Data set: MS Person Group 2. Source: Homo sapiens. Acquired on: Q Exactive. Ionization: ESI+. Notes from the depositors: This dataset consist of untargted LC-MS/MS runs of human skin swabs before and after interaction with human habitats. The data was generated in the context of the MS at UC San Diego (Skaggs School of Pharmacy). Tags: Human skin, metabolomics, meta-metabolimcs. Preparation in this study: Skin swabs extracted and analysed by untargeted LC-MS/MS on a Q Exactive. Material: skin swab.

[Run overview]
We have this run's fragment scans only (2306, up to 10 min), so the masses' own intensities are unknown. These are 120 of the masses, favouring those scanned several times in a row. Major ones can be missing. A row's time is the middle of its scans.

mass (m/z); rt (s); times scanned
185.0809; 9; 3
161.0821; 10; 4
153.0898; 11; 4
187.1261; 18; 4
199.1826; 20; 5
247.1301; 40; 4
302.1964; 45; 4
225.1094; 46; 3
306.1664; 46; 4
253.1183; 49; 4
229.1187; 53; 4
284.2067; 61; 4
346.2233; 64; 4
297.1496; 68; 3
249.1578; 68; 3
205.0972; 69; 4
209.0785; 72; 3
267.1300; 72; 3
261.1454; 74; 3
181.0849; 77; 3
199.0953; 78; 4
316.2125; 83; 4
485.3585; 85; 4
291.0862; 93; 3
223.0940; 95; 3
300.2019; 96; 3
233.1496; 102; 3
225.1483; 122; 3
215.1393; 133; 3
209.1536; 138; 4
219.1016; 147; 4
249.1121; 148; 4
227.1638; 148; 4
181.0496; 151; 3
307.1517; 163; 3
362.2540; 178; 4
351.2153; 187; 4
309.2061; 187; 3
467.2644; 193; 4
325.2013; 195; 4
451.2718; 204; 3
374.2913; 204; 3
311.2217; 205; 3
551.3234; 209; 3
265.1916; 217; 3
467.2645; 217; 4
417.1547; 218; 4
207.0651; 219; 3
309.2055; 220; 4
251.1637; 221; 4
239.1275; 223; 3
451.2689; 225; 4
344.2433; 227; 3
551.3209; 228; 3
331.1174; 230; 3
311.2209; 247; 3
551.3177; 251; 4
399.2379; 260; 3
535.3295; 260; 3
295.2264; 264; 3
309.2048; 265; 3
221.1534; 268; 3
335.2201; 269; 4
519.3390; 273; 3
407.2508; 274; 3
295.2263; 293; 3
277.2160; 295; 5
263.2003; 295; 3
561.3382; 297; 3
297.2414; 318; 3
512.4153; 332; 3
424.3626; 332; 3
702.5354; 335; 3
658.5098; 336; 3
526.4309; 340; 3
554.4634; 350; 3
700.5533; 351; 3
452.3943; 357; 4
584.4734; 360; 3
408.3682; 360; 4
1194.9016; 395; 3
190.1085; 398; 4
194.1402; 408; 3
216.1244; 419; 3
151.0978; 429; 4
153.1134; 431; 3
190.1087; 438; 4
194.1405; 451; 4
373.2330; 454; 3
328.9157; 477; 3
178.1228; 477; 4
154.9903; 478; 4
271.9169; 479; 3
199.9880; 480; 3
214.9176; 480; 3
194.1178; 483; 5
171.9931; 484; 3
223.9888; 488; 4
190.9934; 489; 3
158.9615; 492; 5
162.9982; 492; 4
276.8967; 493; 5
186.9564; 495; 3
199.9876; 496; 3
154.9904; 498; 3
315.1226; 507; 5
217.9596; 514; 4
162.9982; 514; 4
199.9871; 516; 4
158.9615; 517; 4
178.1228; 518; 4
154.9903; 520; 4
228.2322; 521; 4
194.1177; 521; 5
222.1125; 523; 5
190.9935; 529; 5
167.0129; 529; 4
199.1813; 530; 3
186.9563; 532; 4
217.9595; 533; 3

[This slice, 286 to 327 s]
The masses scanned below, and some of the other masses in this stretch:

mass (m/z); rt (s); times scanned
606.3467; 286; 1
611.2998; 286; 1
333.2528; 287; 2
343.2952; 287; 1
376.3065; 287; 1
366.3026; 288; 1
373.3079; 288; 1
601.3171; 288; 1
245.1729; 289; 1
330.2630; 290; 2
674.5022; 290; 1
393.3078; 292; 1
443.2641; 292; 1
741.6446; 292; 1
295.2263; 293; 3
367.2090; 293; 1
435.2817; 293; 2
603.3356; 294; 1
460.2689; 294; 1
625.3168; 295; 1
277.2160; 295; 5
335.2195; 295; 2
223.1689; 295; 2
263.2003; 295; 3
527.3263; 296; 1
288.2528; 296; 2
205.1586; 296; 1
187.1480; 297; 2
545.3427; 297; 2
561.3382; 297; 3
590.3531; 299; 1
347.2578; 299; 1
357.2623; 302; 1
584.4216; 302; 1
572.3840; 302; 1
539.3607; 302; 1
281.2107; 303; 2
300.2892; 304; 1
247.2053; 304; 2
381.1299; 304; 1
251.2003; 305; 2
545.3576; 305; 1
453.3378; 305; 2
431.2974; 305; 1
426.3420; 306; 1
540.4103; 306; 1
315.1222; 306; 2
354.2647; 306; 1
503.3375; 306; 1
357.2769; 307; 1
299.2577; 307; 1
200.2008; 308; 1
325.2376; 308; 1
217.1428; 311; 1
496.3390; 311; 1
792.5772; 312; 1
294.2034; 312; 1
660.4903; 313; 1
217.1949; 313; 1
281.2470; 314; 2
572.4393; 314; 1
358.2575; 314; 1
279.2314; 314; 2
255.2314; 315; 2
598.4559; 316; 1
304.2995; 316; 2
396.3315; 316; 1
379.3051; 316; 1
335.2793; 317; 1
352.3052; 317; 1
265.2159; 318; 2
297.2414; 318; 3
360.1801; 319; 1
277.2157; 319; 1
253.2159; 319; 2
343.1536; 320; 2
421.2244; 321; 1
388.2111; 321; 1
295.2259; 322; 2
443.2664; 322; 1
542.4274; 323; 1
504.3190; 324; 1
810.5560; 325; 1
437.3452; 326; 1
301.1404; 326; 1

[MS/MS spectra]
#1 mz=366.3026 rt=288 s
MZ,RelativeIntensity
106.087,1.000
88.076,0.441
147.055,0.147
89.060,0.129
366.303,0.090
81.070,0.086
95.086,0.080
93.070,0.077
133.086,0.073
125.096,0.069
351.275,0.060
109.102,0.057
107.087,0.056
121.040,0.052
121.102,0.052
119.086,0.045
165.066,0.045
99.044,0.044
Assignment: Ion formula probably C22H40NO3+.
Peak assignments: 81.070 C6H9+; 88.076 C4H10NO+; 93.070 C7H9+; 95.086 C7H11+; 99.044 C5H7O2+; 106.087 C4H12NO2+; 109.102 C8H13+; 119.086 C9H11+; 121.102 C9H13+; 125.096 C8H13O+; 366.303 C22H40NO3+ precursor

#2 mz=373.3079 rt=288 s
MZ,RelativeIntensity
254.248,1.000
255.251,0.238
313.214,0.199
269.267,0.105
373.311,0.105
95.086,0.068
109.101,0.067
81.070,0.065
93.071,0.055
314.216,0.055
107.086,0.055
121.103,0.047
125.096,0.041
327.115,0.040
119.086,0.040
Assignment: Fragments with one fitting formula: 109.101 C8H13+, 107.086 C8H11+, 95.086 C7H11+, 81.070 C6H9+.

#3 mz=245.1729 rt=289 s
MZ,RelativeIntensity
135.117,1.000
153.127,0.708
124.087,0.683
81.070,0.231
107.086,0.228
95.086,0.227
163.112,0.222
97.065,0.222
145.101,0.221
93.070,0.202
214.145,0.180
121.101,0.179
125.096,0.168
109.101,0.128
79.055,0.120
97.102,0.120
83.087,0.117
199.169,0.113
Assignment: Not annotated.

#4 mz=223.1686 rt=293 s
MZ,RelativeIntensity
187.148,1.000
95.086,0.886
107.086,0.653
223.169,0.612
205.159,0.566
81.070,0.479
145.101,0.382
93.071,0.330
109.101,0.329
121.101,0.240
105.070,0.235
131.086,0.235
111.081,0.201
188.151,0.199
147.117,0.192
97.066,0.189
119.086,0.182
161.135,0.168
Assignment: C14H23O2+; most likely C14H22O2 as [M+H]+. No structure assigned.
Peak assignments: 81.070 C6H9+; 95.086 C7H11+; 105.070 C8H9+; 107.086 C8H11+; 109.101 C8H13+; 111.081 C7H11O+; 119.086 C9H11+; 121.101 C9H13+; 145.101 C11H13+; 147.117 C11H15+ loss of C3H8O2; 187.148 C14H19+ loss of 2 H2O; 205.159 C14H21O+ loss of H2O; 223.169 C14H23O2+ precursor

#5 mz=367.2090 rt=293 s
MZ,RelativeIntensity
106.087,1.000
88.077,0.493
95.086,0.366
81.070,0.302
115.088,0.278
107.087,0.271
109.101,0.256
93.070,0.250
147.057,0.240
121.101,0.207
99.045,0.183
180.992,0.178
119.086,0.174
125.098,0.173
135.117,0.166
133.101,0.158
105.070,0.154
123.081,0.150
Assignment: Fragments with one fitting formula: 135.117 C10H15+, 133.101 C10H13+, 121.101 C9H13+, 119.086 C9H11+, 109.101 C8H13+, 106.087 C4H12NO2+, 105.070 C8H9+, 99.045 C5H7O2+, 95.086 C7H11+, 93.070 C7H9+, 81.070 C6H9+.

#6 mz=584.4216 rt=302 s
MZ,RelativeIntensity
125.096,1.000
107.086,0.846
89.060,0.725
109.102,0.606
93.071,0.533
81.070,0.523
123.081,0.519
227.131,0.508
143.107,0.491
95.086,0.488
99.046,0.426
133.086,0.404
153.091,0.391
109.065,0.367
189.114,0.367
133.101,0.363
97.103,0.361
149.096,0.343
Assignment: Fragments with one fitting formula: 133.101 C10H13+, 109.102 C8H13+, 109.065 C7H9O+, 107.086 C8H11+, 95.086 C7H11+, 89.060 C4H9O2+, 81.070 C6H9+.

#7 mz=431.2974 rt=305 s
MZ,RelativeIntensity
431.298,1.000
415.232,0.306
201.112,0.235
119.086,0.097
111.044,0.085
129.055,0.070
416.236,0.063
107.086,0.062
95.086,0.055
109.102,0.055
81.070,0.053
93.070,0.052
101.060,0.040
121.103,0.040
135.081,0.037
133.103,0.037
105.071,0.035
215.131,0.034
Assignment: C21H44NaO7+; most likely C21H44O7 as [M+Na]+. No structure assigned. Likely class: Organooxygen compounds. Another ion of the same compound would help confirm this.
Peak assignments: 81.070 C6H9+; 93.070 C7H9+; 95.086 C7H11+; 101.060 C5H9O2+; 107.086 C8H11+; 109.102 C8H13+; 111.044 C6H7O2+; 119.086 C9H11+; 129.055 C6H9O3+; 135.081 C9H11O+; 201.112 C10H17O4+; 431.298 C21H44NaO7+ precursor

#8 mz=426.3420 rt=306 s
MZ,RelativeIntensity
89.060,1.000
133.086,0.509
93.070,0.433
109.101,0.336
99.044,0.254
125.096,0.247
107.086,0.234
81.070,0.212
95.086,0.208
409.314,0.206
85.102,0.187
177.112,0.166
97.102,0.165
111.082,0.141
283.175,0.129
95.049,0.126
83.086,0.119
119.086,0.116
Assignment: Elutes with scan 7, and together they fit one molecule, C21H44O7, as [M+Na]+ there and [M+NH4]+ here. So this ion is probably C21H48NO7+.
Peak assignments: 81.070 C6H9+; 83.086 C6H11+; 85.102 C6H13+; 89.060 C4H9O2+; 93.070 C7H9+; 95.049 C6H7O+; 95.086 C7H11+; 97.102 C7H13+; 99.044 C5H7O2+; 107.086 C8H11+; 109.101 C8H13+; 119.086 C9H11+; 125.096 C8H13O+; 133.086 C6H13O3+; 177.112 C8H17O4+; 283.175 C12H27O7+; 409.314 C21H45O7+ loss of NH3
Candidates for C21H44O7 [M+NH4]+, with the chance of each: CCCCCCCCCOCCOCCOCCOCCOCCOCCO, p=0.49; other, p=0.51

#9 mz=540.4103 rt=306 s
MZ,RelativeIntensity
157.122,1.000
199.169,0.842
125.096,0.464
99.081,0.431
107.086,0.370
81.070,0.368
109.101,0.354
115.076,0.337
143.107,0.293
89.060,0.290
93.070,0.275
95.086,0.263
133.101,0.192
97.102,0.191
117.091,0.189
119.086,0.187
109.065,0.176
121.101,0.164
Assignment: C27H58NO9+; most likely C27H54O9 as [M+NH4]+. No structure assigned. Likely class: Organooxygen compounds. This scan alone may not settle the call.
Peak assignments: 81.070 C6H9+; 89.060 C4H9O2+; 93.070 C7H9+; 95.086 C7H11+; 97.102 C7H13+; 99.081 C6H11O+; 107.086 C8H11+; 109.065 C7H9O+; 109.101 C8H13+; 115.076 C6H11O2+; 117.091 C6H13O2+; 119.086 C9H11+; 121.101 C9H13+; 125.096 C8H13O+; 133.101 C10H13+; 143.107 C8H15O2+; 157.122 C9H17O2+; 199.169 C12H23O2+
Candidates for C27H54O9 [M+NH4]+, with the chance of each: C=CCOCC(C)OCC(C)OCC(C)OCC(C)OCC(C)OCC(C)OCC(C)OCC(C)O (in silico), p=0.18; other, p=0.82

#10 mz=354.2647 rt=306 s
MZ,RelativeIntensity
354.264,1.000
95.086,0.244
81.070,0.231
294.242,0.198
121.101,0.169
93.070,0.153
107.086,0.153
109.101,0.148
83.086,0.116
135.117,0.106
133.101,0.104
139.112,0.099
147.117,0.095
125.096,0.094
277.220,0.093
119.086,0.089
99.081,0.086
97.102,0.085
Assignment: Ion formula C20H36NO4+; adduct and structure open.
Peak assignments: 81.070 C6H9+; 83.086 C6H11+; 93.070 C7H9+; 95.086 C7H11+; 97.102 C7H13+; 99.081 C6H11O+; 107.086 C8H11+; 109.101 C8H13+; 119.086 C9H11+; 121.101 C9H13+; 125.096 C8H13O+; 133.101 C10H13+; 135.117 C10H15+; 139.112 C9H15O+; 147.117 C11H15+; 294.242 C18H32NO2+ loss of C2H4O2; 354.264 C20H36NO4+ precursor

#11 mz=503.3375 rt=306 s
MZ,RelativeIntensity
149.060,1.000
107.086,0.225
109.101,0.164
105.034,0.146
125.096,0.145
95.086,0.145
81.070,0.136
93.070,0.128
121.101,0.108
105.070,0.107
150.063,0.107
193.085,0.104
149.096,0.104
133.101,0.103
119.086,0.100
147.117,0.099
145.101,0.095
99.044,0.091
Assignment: Ion formula C30H47O6+; adduct and structure open.
Peak assignments: 81.070 C6H9+; 93.070 C7H9+; 95.086 C7H11+; 99.044 C5H7O2+; 105.034 C7H5O+; 105.070 C8H9+; 107.086 C8H11+; 109.101 C8H13+; 119.086 C9H11+; 121.101 C9H13+; 125.096 C8H13O+; 133.101 C10H13+; 145.101 C11H13+; 147.117 C11H15+; 149.060 C9H9O2+; 149.096 C10H13O+; 193.085 C11H13O3+

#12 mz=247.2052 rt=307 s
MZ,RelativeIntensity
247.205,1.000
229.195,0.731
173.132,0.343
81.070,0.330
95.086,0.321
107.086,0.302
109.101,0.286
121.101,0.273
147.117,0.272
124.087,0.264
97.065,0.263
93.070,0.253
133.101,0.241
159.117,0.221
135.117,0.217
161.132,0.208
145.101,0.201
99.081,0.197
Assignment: Ion formula C17H27O+; adduct and structure open.
Peak assignments: 81.070 C6H9+; 93.070 C7H9+; 95.086 C7H11+; 97.065 C6H9O+; 99.081 C6H11O+; 107.086 C8H11+; 109.101 C8H13+; 121.101 C9H13+; 133.101 C10H13+; 135.117 C10H15+; 145.101 C11H13+; 147.117 C11H15+; 159.117 C12H15+ loss of C5H12O; 161.132 C12H17+ loss of C5H10O; 173.132 C13H17+ loss of C4H10O; 229.195 C17H25+ loss of H2O; 247.205 C17H27O+ precursor

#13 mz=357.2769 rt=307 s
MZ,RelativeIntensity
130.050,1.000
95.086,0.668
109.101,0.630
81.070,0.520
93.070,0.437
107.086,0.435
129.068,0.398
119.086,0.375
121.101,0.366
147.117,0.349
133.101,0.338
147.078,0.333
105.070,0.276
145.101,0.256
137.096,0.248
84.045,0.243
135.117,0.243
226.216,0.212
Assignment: Ion formula C24H37O2+; adduct and structure open. Likely class: Steroids and steroid derivatives.
Peak assignments: 81.070 C6H9+; 93.070 C7H9+; 95.086 C7H11+; 105.070 C8H9+; 107.086 C8H11+; 109.101 C8H13+; 119.086 C9H11+; 121.101 C9H13+; 133.101 C10H13+; 135.117 C10H15+; 137.096 C9H13O+; 145.101 C11H13+; 147.117 C11H15+

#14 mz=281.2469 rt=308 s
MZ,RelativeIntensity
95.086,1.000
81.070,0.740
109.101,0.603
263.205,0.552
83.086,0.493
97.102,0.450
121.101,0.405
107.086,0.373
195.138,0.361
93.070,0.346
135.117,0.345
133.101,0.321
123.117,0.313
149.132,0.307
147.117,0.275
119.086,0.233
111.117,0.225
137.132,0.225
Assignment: Ion formula C18H33O2+; adduct and structure open. Likely class: Fatty Acyls.
Peak assignments: 81.070 C6H9+; 83.086 C6H11+; 93.070 C7H9+; 95.086 C7H11+; 97.102 C7H13+; 107.086 C8H11+; 109.101 C8H13+; 111.117 C8H15+; 119.086 C9H11+; 121.101 C9H13+; 123.117 C9H15+; 133.101 C10H13+; 135.117 C10H15+; 137.132 C10H17+; 147.117 C11H15+; 149.132 C11H17+; 195.138 C12H19O2+ loss of C6H14

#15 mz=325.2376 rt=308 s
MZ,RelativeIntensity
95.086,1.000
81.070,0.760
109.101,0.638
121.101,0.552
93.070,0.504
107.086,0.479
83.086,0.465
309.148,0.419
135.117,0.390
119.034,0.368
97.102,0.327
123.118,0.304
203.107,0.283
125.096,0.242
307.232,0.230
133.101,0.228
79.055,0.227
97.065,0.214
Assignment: Ion formula C19H33O4+; adduct and structure open.
Peak assignments: 79.055 C6H7+; 81.070 C6H9+; 83.086 C6H11+; 93.070 C7H9+; 95.086 C7H11+; 97.065 C6H9O+; 97.102 C7H13+; 107.086 C8H11+; 109.101 C8H13+; 119.034 C4H7O4+; 121.101 C9H13+; 125.096 C8H13O+; 133.101 C10H13+; 135.117 C10H15+

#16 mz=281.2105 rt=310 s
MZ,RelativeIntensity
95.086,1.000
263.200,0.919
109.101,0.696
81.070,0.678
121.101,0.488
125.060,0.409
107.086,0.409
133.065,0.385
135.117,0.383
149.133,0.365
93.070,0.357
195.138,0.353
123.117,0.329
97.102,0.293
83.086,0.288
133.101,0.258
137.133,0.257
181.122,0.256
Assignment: Level 3: related to FA 18:3, with +O -CH2 (+1.9793 Da). Likely C17H28O3, observed as [M+H]+. Treat the relationship as a lead only.
Peak assignments: 81.070 C6H9+; 83.086 C6H11+; 93.070 C7H9+; 95.086 C7H11+; 97.102 C7H13+; 107.086 C8H11+; 109.101 C8H13+; 121.101 C9H13+; 123.117 C9H15+; 133.065 C9H9O+; 133.101 C10H13+; 135.117 C10H15+; 137.133 C10H17+; 149.133 C11H17+; 181.122 C11H17O2+; 195.138 C12H19O2+ loss of C5H10O; 263.200 C17H27O2+ loss of H2O

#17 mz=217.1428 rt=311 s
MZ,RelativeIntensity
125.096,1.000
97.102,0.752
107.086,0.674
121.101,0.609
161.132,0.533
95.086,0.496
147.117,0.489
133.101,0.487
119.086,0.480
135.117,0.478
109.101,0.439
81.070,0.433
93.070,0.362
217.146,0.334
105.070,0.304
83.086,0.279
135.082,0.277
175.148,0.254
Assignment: C11H21O4+; most likely C11H20O4 as [M+H]+. No structure assigned.
Peak assignments: 81.070 C6H9+; 83.086 C6H11+; 93.070 C7H9+; 95.086 C7H11+; 97.102 C7H13+; 105.070 C8H9+; 107.086 C8H11+; 109.101 C8H13+; 119.086 C9H11+; 121.101 C9H13+; 125.096 C8H13O+ loss of C3H8O3; 133.101 C10H13+; 135.117 C10H15+; 217.146 C11H21O4+ precursor

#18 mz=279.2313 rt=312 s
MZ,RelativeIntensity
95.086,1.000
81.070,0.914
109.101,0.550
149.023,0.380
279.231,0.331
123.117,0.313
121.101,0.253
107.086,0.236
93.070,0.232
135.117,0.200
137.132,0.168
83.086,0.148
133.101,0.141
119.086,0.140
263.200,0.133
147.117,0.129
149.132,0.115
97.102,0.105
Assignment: Ion formula C18H31O2+; adduct and structure open. Likely class: Fatty Acyls.
Peak assignments: 81.070 C6H9+; 83.086 C6H11+; 93.070 C7H9+; 95.086 C7H11+; 97.102 C7H13+; 107.086 C8H11+; 109.101 C8H13+; 119.086 C9H11+; 121.101 C9H13+; 123.117 C9H15+; 133.101 C10H13+; 135.117 C10H15+; 137.132 C10H17+; 147.117 C11H15+; 149.132 C11H17+; 263.200 C17H27O2+ loss of CH4; 279.231 C18H31O2+ precursor

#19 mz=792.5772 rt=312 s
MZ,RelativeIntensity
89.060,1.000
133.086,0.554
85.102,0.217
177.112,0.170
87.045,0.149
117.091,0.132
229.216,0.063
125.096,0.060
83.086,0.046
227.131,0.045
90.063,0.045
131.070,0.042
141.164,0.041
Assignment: Fragments with one fitting formula: 125.096 C8H13O+, 89.060 C4H9O2+, 87.045 C4H7O2+, 85.102 C6H13+.

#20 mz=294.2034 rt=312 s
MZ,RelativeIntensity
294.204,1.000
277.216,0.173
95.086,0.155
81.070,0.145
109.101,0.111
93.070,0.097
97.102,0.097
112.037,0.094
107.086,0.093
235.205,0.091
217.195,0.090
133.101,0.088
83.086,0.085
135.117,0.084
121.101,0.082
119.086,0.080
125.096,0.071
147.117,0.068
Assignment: C15H29NNaO3+; most likely C15H29NO3 as [M+Na]+. No structure assigned.
Peak assignments: 81.070 C6H9+; 83.086 C6H11+; 93.070 C7H9+; 95.086 C7H11+; 97.102 C7H13+; 107.086 C8H11+; 109.101 C8H13+; 112.037 C3H7NNaO2+; 119.086 C9H11+; 121.101 C9H13+; 125.096 C8H13O+; 133.101 C10H13+; 135.117 C10H15+; 147.117 C11H15+; 294.204 C15H29NNaO3+ precursor

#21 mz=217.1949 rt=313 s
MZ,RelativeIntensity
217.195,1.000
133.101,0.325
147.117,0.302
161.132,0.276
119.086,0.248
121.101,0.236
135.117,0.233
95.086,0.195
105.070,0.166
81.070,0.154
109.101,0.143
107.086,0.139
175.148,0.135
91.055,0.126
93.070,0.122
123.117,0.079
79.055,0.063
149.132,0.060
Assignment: Ion formula C16H25+; adduct and structure open.
Peak assignments: 79.055 C6H7+; 81.070 C6H9+; 91.055 C7H7+; 93.070 C7H9+; 95.086 C7H11+; 105.070 C8H9+; 107.086 C8H11+; 109.101 C8H13+; 119.086 C9H11+ loss of C7H14; 121.101 C9H13+ loss of C7H12; 123.117 C9H15+ loss of C7H10; 133.101 C10H13+ loss of C6H12; 135.117 C10H15+ loss of C6H10; 147.117 C11H15+ loss of C5H10; 149.132 C11H17+ loss of C5H8; 161.132 C12H17+ loss of C4H8; 175.148 C13H19+ loss of C3H6; 217.195 C16H25+ precursor

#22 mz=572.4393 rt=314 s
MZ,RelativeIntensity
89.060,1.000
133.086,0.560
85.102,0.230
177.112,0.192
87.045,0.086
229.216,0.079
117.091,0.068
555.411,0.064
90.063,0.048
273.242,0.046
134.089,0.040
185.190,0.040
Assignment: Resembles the [M+NH4]+ spectrum of Polidocanol (CCCCCCCCCCCCOCCOCCOCCOCCOCCOCCOCCOCCOCCO, m/z 600.4681); the precursor differs by -C2H4. That gives C28H58O10 ([M+NH4]+). Suggests C2H4 fewer (chain two carbons shorter). The scaffold is a hypothesis.
Peak assignments: 85.102 C6H13+; 87.045 C4H7O2+; 89.060 C4H9O2+; 117.091 C6H13O2+; 133.086 C6H13O3+; 177.112 C8H17O4+; 185.190 C12H25O+; 229.216 C14H29O2+; 273.242 C16H33O3+; 555.411 C28H59O10+ loss of NH3

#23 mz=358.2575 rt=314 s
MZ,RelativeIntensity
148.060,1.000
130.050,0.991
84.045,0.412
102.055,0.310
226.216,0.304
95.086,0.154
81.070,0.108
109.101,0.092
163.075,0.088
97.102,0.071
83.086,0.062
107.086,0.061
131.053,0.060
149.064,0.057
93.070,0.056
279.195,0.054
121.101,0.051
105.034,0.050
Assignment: Likely 2-(tetradecanoylamino)pentanedioic acid, CCCCCCCCCCCCCC(=O)NC(CCC(=O)O)C(=O)O or a close isomer (C19H35NO5, [M+H]+). Likely class: Carboxylic acids and derivatives.
Peak assignments: 81.070 C6H9+; 83.086 C6H11+; 84.045 C4H6NO+; 93.070 C7H9+; 95.086 C7H11+; 97.102 C7H13+; 102.055 C4H8NO2+; 105.034 C7H5O+; 107.086 C8H11+; 109.101 C8H13+; 121.101 C9H13+; 130.050 C5H8NO3+; 148.060 C5H10NO4+; 163.075 C10H11O2+; 226.216 C14H28NO+; 279.195 C17H27O3+

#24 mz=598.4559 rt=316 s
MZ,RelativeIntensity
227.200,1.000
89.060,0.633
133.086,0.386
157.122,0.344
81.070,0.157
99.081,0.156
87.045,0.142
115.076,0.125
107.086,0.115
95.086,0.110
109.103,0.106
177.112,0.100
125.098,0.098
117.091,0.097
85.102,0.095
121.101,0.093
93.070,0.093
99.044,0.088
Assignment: Fragments with one fitting formula: 121.101 C9H13+, 117.091 C6H13O2+, 115.076 C6H11O2+, 107.086 C8H11+, 99.081 C6H11O+, 99.044 C5H7O2+, 95.086 C7H11+, 93.070 C7H9+, 89.060 C4H9O2+, 87.045 C4H7O2+, 85.102 C6H13+, 81.070 C6H9+.

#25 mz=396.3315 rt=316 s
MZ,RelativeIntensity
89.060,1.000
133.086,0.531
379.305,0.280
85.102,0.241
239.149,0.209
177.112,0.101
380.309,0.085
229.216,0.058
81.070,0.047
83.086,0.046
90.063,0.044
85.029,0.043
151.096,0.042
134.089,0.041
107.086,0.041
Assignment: C20H46NO6+; most likely C20H42O6 as [M+NH4]+. No structure assigned. Likely class: Organooxygen compounds.
Peak assignments: 81.070 C6H9+; 83.086 C6H11+; 85.029 C4H5O2+; 85.102 C6H13+; 89.060 C4H9O2+; 107.086 C8H11+; 133.086 C6H13O3+; 151.096 C6H15O4+; 177.112 C8H17O4+; 239.149 C10H23O6+; 379.305 C20H43O6+ loss of NH3
Candidates for C20H42O6 [M+NH4]+, with the chance of each: 2-[2-[2-[2-(2-decoxyethoxy)ethoxy]ethoxy]ethoxy]ethanol, CCCCCCCCCCOCCOCCOCCOCCOCCO, p=0.52; CCCCC(C)CCCCOCCOCCOCCOCCOCCO, p=0.06; CCCCCCC(C)CCOCCOCCOCCOCCOCCO, p=0.05; CC(C)CCCCCCCOCCOCCOCCOCCOCCO, p=0.04; CCCCCC(C)CCCOCCOCCOCCOCCOCCO, p=0.04; other, p=0.29

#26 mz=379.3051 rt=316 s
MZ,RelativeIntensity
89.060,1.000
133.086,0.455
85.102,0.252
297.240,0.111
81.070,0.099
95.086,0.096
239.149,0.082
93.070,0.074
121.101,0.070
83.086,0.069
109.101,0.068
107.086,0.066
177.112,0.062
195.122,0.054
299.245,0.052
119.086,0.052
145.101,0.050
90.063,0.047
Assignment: Elutes with scan 25, and together they fit one molecule, C20H42O6, as [M+NH4]+ there and [M+H]+ here. Tentatively 2-[2-[2-[2-(2-decoxyethoxy)ethoxy]ethoxy]ethoxy]ethanol, CCCCCCCCCCOCCOCCOCCOCCOCCO or a related isomer (C20H42O6, [M+H]+). Likely class: Organooxygen compounds.
Peak assignments: 81.070 C6H9+; 83.086 C6H11+; 85.102 C6H13+; 89.060 C4H9O2+; 93.070 C7H9+; 95.086 C7H11+; 107.086 C8H11+; 109.101 C8H13+; 119.086 C9H11+; 121.101 C9H13+; 133.086 C6H13O3+; 145.101 C11H13+; 177.112 C8H17O4+; 195.122 C8H19O5+; 239.149 C10H23O6+

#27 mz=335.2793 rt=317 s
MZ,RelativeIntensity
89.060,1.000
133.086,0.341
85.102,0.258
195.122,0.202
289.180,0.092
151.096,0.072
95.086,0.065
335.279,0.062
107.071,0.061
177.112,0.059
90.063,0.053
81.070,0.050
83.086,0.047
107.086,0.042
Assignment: C18H39O5+; most likely C18H38O5 as [M+H]+. No structure assigned. Likely class: Organooxygen compounds.
Peak assignments: 81.070 C6H9+; 83.086 C6H11+; 85.102 C6H13+; 95.086 C7H11+; 107.071 C4H11O3+; 107.086 C8H11+; 151.096 C6H15O4+; 195.122 C8H19O5+; 335.279 C18H39O5+ precursor

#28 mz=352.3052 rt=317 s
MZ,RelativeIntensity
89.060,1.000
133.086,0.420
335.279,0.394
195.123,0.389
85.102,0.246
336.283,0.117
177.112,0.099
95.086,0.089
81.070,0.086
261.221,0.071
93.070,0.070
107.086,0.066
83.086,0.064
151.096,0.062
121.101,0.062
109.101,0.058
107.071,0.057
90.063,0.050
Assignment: Appears at about the same time as scan 27, and together they fit one molecule, C18H38O5, as [M+H]+ there and [M+NH4]+ here. That would make the ion C18H42NO5+.
Peak assignments: 81.070 C6H9+; 83.086 C6H11+; 85.102 C6H13+; 93.070 C7H9+; 95.086 C7H11+; 107.071 C4H11O3+; 107.086 C8H11+; 109.101 C8H13+; 121.101 C9H13+; 151.096 C6H15O4+; 195.123 C8H19O5+; 335.279 C18H39O5+ loss of NH3
Candidates for C18H38O5 [M+NH4]+, with the chance of each: 2-[2-[2-(2-decoxyethoxy)ethoxy]ethoxy]ethanol, CCCCCCCCCCOCCOCCOCCOCCO, p=0.37; 2-[2-[2-[2-(8-methylnonoxy)ethoxy]ethoxy]ethoxy]ethanol, CC(C)CCCCCCCOCCOCCOCCOCCO, p=0.05; other, p=0.58

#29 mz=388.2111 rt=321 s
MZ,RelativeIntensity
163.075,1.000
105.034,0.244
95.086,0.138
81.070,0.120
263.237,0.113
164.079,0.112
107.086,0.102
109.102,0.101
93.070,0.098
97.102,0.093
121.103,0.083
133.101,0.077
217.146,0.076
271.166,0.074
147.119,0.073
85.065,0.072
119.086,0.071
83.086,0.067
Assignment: Ion formula C22H30NO5+; adduct and structure open.
Peak assignments: 81.070 C6H9+; 83.086 C6H11+; 85.065 C5H9O+; 93.070 C7H9+; 95.086 C7H11+; 97.102 C7H13+; 105.034 C7H5O+; 107.086 C8H11+; 109.102 C8H13+; 119.086 C9H11+; 133.101 C10H13+; 163.075 C10H11O2+

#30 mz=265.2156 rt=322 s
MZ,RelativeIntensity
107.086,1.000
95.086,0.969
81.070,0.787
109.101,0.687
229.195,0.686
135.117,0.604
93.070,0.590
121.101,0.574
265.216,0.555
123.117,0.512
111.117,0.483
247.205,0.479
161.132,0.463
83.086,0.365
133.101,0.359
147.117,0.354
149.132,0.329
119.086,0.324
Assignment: Ion formula C17H29O2+; adduct and structure open.
Peak assignments: 81.070 C6H9+; 83.086 C6H11+; 93.070 C7H9+; 95.086 C7H11+; 107.086 C8H11+; 109.101 C8H13+; 111.117 C8H15+; 119.086 C9H11+; 121.101 C9H13+; 123.117 C9H15+; 133.101 C10H13+; 135.117 C10H15+; 147.117 C11H15+; 149.132 C11H17+; 161.132 C12H17+; 229.195 C17H25+ loss of 2 H2O; 247.205 C17H27O+ loss of H2O; 265.216 C17H29O2+ precursor

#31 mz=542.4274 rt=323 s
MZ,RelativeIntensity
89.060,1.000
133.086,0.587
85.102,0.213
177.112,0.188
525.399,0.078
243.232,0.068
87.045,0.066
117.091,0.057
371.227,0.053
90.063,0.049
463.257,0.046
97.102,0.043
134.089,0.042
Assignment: Tentatively CCCCCCCCCCCOCCOCCOCCOCCOCCOCCOCCOCCO or a related isomer (C27H56O9, [M+NH4]+). Likely class: Organooxygen compounds.
Peak assignments: 85.102 C6H13+; 87.045 C4H7O2+; 89.060 C4H9O2+; 97.102 C7H13+; 117.091 C6H13O2+; 133.086 C6H13O3+; 177.112 C8H17O4+; 243.232 C15H31O2+; 371.227 C16H35O9+; 525.399 C27H57O9+ loss of NH3

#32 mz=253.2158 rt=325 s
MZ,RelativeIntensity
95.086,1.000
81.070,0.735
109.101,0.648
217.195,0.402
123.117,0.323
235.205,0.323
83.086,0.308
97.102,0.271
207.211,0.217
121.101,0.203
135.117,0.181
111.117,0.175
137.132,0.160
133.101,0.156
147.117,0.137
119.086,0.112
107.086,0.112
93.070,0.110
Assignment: Level 3: related to FA 20:2, with -C4H8 (-56.0626 Da). Ion C16H29O2+, neutral C16H28O2. Suggests C4H8 fewer (shorter chain). Treat the relationship as a lead only.
Peak assignments: 81.070 C6H9+; 83.086 C6H11+; 93.070 C7H9+; 95.086 C7H11+; 97.102 C7H13+; 107.086 C8H11+; 109.101 C8H13+; 111.117 C8H15+; 119.086 C9H11+; 121.101 C9H13+; 123.117 C9H15+; 133.101 C10H13+; 135.117 C10H15+; 137.132 C10H17+; 217.195 C16H25+ loss of 2 H2O; 235.205 C16H27O+ loss of H2O

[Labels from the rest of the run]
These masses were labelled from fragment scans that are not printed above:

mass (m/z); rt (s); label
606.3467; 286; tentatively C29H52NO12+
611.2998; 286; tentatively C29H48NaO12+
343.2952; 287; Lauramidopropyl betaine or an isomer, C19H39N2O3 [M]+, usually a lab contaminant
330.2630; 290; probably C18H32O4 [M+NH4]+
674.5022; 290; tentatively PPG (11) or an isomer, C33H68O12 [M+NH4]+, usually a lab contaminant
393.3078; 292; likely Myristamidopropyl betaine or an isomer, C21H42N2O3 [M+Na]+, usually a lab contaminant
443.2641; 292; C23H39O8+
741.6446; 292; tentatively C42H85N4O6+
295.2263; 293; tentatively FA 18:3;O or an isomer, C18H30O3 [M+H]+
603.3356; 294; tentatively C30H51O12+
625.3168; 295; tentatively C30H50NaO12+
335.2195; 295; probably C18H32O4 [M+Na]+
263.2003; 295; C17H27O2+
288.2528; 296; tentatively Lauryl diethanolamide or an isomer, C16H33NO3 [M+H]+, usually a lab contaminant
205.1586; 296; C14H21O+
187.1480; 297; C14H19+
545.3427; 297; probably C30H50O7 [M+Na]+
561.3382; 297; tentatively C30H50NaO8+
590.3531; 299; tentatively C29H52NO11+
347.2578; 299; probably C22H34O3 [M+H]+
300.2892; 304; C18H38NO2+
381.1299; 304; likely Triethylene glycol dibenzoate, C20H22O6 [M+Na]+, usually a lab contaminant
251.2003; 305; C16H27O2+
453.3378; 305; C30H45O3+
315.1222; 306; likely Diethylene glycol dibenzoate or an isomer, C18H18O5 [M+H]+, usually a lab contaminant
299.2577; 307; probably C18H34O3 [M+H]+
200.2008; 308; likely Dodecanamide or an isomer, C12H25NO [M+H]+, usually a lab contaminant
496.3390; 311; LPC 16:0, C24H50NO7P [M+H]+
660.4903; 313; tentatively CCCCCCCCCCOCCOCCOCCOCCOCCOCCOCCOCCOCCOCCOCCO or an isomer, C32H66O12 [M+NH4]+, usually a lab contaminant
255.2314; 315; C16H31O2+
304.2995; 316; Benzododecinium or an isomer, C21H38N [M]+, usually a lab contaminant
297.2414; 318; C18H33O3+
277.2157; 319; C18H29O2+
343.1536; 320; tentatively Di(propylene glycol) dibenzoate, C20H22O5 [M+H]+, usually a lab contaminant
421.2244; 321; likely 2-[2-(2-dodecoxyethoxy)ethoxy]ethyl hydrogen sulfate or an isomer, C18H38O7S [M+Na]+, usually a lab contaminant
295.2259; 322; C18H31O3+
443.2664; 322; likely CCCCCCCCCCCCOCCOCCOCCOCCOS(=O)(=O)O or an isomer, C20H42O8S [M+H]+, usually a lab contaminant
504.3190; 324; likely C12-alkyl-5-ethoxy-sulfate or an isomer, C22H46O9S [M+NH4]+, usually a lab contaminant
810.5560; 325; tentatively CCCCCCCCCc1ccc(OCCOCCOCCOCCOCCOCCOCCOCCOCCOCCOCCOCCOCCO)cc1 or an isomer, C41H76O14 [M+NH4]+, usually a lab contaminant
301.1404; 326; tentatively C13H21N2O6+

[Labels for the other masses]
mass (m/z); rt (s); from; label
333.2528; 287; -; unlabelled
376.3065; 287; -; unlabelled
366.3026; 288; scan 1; tentatively C22H40NO3+
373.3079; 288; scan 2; unlabelled
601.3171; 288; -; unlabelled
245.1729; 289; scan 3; unlabelled
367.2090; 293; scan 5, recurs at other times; unlabelled (perhaps background, or a peak's tail)
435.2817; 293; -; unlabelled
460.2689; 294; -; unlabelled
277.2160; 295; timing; probably [M+H-H2O]+ of the molecule that gives 295.2263 (tentatively FA 18:3;O or an isomer)
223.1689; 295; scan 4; probably C14H22O2 [M+H]+
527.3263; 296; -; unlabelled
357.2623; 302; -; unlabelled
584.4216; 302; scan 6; unlabelled
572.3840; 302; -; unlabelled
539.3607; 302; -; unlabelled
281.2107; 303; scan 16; probably C17H28O3 [M+H]+
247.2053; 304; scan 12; C17H27O+
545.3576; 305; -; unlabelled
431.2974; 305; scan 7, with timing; probably [M+Na]+ of the molecule that gives 426.3420 (C21H44O7)
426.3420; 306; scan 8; probably C21H44O7 [M+NH4]+
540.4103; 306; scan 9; probably C27H54O9 [M+NH4]+
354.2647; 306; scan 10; C20H36NO4+
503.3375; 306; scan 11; C30H47O6+
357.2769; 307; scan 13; C24H37O2+
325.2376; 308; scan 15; C19H33O4+
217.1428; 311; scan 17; probably C11H20O4 [M+H]+
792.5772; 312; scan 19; unlabelled
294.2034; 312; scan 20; probably C15H29NO3 [M+Na]+
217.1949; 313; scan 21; C16H25+
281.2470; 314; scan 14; C18H33O2+
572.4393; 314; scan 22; probably C28H58O10 [M+NH4]+, in a PEG-type series, so probably a contaminant
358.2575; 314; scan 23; likely 2-(tetradecanoylamino)pentanedioic acid or an isomer, C19H35NO5 [M+H]+
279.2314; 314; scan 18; C18H31O2+
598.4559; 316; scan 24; unlabelled
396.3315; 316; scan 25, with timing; probably [M+NH4]+ of the molecule that gives 379.3051 (C20H42O6), usually a lab contaminant
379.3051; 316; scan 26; tentatively 2-[2-[2-[2-(2-decoxyethoxy)ethoxy]ethoxy]ethoxy]ethanol or an isomer, C20H42O6 [M+H]+, usually a lab contaminant
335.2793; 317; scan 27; probably C18H38O5 [M+H]+
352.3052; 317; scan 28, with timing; probably [M+NH4]+ of the molecule that gives 335.2793 (C18H38O5)
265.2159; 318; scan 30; C17H29O2+
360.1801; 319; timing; probably [M+NH4]+ of the molecule that gives 343.1536 (tentatively Di(propylene glycol) dibenzoate), usually a lab contaminant
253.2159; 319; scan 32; C16H29O2+
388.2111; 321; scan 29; C22H30NO5+
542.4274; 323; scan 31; tentatively CCCCCCCCCCCOCCOCCOCCOCCOCCOCCOCCOCCO or an isomer, C27H56O9 [M+NH4]+, usually a lab contaminant
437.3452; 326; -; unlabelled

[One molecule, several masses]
- At 293 s, 2 masses probably come from one molecule, tentatively FA 18:3;O or an isomer (C18H30O3): 295.2263 [M+H]+ and 277.2160 [M+H-H2O]+.
- At 306 s, 2 masses probably come from one molecule, C21H44O7: 426.3420 [M+NH4]+ and 431.2974 [M+Na]+.
- At 316 s, 2 masses probably come from one molecule, tentatively 2-[2-[2-[2-(2-decoxyethoxy)ethoxy]ethoxy]ethoxy]ethanol or an isomer (C20H42O6), usually a lab contaminant: 379.3051 [M+H]+ and 396.3315 [M+NH4]+.
- At 317 s, 2 masses probably come from one molecule, C18H38O5: 335.2793 [M+H]+ and 352.3052 [M+NH4]+.
- At 320 s, 2 masses probably come from one molecule, tentatively Di(propylene glycol) dibenzoate (C20H22O5), usually a lab contaminant: 343.1536 [M+H]+ and 360.1801 [M+NH4]+.